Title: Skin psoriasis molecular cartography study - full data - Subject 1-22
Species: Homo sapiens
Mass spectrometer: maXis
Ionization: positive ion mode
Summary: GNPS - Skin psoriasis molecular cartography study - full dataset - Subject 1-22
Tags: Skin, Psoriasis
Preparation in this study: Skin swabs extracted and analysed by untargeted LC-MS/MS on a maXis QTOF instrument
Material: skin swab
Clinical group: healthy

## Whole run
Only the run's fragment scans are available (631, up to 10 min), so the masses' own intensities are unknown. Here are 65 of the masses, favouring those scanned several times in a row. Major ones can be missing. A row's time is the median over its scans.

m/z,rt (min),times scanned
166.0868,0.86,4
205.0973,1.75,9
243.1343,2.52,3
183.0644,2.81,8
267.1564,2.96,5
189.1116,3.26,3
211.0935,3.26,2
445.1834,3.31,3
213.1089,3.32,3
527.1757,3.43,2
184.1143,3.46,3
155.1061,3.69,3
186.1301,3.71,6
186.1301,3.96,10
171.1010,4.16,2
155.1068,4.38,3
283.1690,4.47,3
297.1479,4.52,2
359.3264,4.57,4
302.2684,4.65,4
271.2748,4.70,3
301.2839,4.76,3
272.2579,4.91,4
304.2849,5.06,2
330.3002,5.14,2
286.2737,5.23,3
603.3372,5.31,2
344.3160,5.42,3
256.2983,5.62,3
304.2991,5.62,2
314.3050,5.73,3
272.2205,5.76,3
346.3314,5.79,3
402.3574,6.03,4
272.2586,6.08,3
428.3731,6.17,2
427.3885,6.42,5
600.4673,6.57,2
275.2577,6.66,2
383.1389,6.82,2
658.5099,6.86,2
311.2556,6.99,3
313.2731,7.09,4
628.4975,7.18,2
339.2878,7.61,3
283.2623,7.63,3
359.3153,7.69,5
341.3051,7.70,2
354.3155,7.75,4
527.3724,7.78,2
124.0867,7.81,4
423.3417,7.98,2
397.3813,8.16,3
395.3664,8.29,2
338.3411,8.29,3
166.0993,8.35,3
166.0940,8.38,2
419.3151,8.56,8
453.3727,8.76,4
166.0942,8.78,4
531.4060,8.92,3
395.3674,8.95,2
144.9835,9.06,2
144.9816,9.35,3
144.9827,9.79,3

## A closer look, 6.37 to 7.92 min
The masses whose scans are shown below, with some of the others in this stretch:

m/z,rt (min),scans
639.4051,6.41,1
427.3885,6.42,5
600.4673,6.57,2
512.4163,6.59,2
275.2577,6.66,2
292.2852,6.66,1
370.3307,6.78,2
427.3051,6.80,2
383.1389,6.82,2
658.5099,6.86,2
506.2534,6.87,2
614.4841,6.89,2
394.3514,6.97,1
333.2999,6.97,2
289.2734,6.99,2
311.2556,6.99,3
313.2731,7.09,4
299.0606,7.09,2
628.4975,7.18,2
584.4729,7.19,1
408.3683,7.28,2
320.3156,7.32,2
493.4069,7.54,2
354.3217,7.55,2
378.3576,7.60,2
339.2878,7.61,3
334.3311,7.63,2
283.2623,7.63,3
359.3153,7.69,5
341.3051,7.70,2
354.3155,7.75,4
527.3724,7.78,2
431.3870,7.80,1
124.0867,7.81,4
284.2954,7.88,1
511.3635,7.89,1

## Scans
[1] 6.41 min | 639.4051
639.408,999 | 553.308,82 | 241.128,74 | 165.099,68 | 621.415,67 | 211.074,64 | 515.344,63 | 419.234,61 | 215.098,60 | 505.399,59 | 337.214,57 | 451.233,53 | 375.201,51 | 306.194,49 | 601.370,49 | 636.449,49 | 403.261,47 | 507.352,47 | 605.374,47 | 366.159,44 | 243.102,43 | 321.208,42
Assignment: Ion formula C33H60NaO10+; adduct and structure open. Another ion of the same compound would help confirm this.

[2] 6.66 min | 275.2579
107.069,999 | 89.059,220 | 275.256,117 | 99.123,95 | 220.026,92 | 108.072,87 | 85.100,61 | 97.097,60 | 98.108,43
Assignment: Likely 2-(2-dodecoxyethoxy)ethanol, CCCCCCCCCCCCOCCOCCO or a close isomer (C16H34O3, [M+H]+). Estimated probability 0.78. Likely class: Organooxygen compounds.

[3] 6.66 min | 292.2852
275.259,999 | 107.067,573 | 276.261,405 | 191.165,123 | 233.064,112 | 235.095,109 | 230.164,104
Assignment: Elutes with scan 2, and the two masses fit one molecule, C16H34O3, as [M+H]+ there and [M+NH4]+ here. The ion is then C16H38NO3+.

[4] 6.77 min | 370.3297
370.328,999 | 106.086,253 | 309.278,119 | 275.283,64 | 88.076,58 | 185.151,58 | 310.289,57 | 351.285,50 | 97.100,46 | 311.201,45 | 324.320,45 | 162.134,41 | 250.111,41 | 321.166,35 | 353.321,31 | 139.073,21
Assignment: Fragments: 309.278 C20H37O2+, 106.086 C4H12NO2+, 97.100 C7H13+, 88.076 C4H10NO+. Ion formula C22H44NO3+; adduct and structure open. Estimated probability 0.90.

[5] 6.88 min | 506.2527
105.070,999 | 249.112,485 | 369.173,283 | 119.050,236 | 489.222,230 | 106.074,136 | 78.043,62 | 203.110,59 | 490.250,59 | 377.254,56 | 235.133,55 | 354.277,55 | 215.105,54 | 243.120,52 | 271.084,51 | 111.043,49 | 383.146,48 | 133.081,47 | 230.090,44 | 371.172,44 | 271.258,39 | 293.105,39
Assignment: Peaks explained: 249.112 C14H17O4+, 235.133 C14H19O3+, 215.105 C14H15O2+, 105.070 C8H9+. Ion formula C30H36NO6+; adduct and structure open. Estimated probability 0.93.

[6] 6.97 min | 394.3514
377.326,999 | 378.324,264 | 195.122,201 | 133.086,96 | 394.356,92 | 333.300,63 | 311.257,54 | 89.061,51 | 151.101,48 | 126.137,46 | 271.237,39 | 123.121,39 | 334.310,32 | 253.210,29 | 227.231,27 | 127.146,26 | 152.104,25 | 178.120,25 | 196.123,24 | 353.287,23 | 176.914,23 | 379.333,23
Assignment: Ion formula C21H48NO5+; adduct and structure open. Estimated probability 0.99. Likely class: Organooxygen compounds.

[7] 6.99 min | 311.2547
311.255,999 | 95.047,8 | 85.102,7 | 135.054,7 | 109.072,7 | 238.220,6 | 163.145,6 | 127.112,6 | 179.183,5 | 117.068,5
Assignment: Likely formula C17H36O3 ([M+Na]+, ion C17H36NaO3+). Another ion of the same compound would help confirm this. Estimated probability 0.92.

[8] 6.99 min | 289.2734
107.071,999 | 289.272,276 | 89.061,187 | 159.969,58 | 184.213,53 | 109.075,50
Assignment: Elutes with scan 7, and together they fit one molecule, C17H36O3, as [M+Na]+ there and [M+H]+ here. The ion is then C17H37O3+.
Ranked candidates for C17H36O3 [M+H]+:
  2-(2-tridecan-5-yloxyethoxy)ethanol, CCCCCCCCC(CCCC)OCCOCCO (8%)
  2-(2-tridecan-3-yloxyethoxy)ethanol, CCCCCCCCCCC(CC)OCCOCCO (5%)
  2-(2-tridecan-6-yloxyethoxy)ethanol, CCCCCCCC(CCCCC)OCCOCCO (5%)
  2-(2-tridecoxyethoxy)ethanol, CCCCCCCCCCCCCOCCOCCO (4%)
  not listed (78%)

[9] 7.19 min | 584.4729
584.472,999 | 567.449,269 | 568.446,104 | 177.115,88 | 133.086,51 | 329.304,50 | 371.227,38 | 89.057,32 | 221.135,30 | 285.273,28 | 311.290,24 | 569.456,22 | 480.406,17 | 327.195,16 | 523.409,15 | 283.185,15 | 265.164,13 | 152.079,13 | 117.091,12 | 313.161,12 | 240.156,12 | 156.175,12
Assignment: Fragments: 567.449 C30H63O9+, 480.406 C29H54NO4+, 371.227 C16H35O9+, 265.164 C12H25O6+, 133.086 C6H13O3+, 117.091 C6H13O2+. Ion formula C30H66NO9+; adduct and structure open. Estimated probability 0.94. Likely class: Organooxygen compounds.

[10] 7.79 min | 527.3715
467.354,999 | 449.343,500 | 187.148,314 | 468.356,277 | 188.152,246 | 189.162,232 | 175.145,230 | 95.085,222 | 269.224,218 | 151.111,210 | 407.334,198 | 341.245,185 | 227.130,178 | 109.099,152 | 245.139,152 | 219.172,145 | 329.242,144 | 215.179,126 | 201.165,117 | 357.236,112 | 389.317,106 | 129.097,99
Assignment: Peaks explained: 467.354 C31H47O3+, 449.343 C31H45O2+, 187.148 C14H19+, 95.085 C7H11+. Ion formula C33H51O5+; adduct and structure open. Estimated probability 0.99.
Ranked candidates for C33H50O5 [M+H]+:
  COC(=O)C12CCC3(C)C(=CCC4C5(C)CCC(=O)C(C)(C)C5CCC43C)C1CC(C)(C)C(OC(C)=O)C2 (6%)
  COC(=O)C12CCC(C)=C(C=CC34OC3(C)CCC3C(C)(C)C(OC(C)=O)CCC34C)C1CC(C)(C)CC2 (5%)
  not listed (89%)

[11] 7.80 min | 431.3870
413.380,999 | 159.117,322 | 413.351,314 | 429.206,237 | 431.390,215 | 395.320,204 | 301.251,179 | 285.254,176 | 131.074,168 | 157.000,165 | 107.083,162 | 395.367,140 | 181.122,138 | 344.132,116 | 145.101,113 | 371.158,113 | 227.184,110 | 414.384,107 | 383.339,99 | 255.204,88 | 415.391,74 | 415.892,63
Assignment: Assigned product ions: 413.380 C29H49O+, 159.117 C12H15+. Ion formula C29H51O2+; adduct and structure open. Estimated probability 0.94.

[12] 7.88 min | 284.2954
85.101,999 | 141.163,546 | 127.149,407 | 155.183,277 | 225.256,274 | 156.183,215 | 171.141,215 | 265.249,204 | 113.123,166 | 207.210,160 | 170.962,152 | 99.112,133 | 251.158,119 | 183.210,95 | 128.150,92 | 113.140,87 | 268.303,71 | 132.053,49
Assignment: Peaks explained: 225.256 C16H33+, 207.210 C15H27+, 183.210 C13H27+, 141.163 C10H21+, 127.149 C9H19+, 85.101 C6H13+. Ion formula C18H38NO+; adduct and structure open. Estimated probability 0.96.

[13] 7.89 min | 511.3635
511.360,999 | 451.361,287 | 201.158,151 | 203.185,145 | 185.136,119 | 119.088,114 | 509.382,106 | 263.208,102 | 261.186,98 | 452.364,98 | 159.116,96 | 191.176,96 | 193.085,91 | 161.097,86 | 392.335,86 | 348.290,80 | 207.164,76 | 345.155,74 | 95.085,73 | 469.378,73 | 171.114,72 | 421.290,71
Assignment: Small ions: 159.116 C12H15+, 95.085 C7H11+. No confident formula. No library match.

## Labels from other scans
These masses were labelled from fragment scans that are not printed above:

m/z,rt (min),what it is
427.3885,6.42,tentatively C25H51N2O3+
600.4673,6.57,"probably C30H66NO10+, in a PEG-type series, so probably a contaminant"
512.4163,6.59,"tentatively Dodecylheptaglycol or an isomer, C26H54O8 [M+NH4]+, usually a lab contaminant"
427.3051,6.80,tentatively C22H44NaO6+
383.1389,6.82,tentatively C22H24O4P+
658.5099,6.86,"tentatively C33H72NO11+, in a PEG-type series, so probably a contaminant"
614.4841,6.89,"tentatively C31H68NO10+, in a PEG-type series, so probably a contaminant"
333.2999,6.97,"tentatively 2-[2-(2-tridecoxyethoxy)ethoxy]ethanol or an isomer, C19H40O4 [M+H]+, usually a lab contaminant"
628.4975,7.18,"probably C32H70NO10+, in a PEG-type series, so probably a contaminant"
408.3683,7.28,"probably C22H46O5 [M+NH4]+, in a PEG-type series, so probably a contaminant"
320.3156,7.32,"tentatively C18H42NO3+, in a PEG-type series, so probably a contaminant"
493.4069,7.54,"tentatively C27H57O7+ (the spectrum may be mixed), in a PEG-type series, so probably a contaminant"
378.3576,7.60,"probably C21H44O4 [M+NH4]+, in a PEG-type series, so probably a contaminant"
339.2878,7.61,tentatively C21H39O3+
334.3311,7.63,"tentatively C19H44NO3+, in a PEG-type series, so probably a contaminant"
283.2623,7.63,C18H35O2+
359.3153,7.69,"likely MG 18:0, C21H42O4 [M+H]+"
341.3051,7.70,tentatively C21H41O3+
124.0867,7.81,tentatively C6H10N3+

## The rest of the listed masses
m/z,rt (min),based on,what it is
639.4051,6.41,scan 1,probably C33H60NaO10+
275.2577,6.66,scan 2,"likely 2-(2-dodecoxyethoxy)ethanol or an isomer, C16H34O3 [M+H]+, usually a lab contaminant"
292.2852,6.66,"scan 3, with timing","probably [M+NH4]+ of the molecule that gives 275.2577 (likely 2-(2-dodecoxyethoxy)ethanol or an isomer), usually a lab contaminant"
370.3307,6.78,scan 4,C22H44NO3+
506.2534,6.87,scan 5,C30H36NO6+
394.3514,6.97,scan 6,"C21H48NO5+, in a PEG-type series, so probably a contaminant"
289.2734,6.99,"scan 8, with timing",probably [M+H]+ of the molecule that gives 311.2556 (C17H36O3)
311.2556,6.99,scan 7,probably C17H36O3 [M+Na]+
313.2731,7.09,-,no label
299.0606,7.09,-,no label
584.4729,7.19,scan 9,"C30H66NO9+, in a PEG-type series, so probably a contaminant"
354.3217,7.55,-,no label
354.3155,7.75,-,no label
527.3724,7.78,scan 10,C33H51O5+
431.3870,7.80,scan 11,C29H51O2+
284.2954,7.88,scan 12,C18H38NO+
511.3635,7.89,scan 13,no label

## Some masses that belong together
- At 6.66 min, 2 masses probably come from one molecule, likely 2-(2-dodecoxyethoxy)ethanol or an isomer (C16H34O3), usually a lab contaminant: 275.2577 [M+H]+ and 292.2852 [M+NH4]+.
- At 6.99 min, 2 masses probably come from one molecule, C17H36O3: 311.2556 [M+Na]+ and 289.2734 [M+H]+.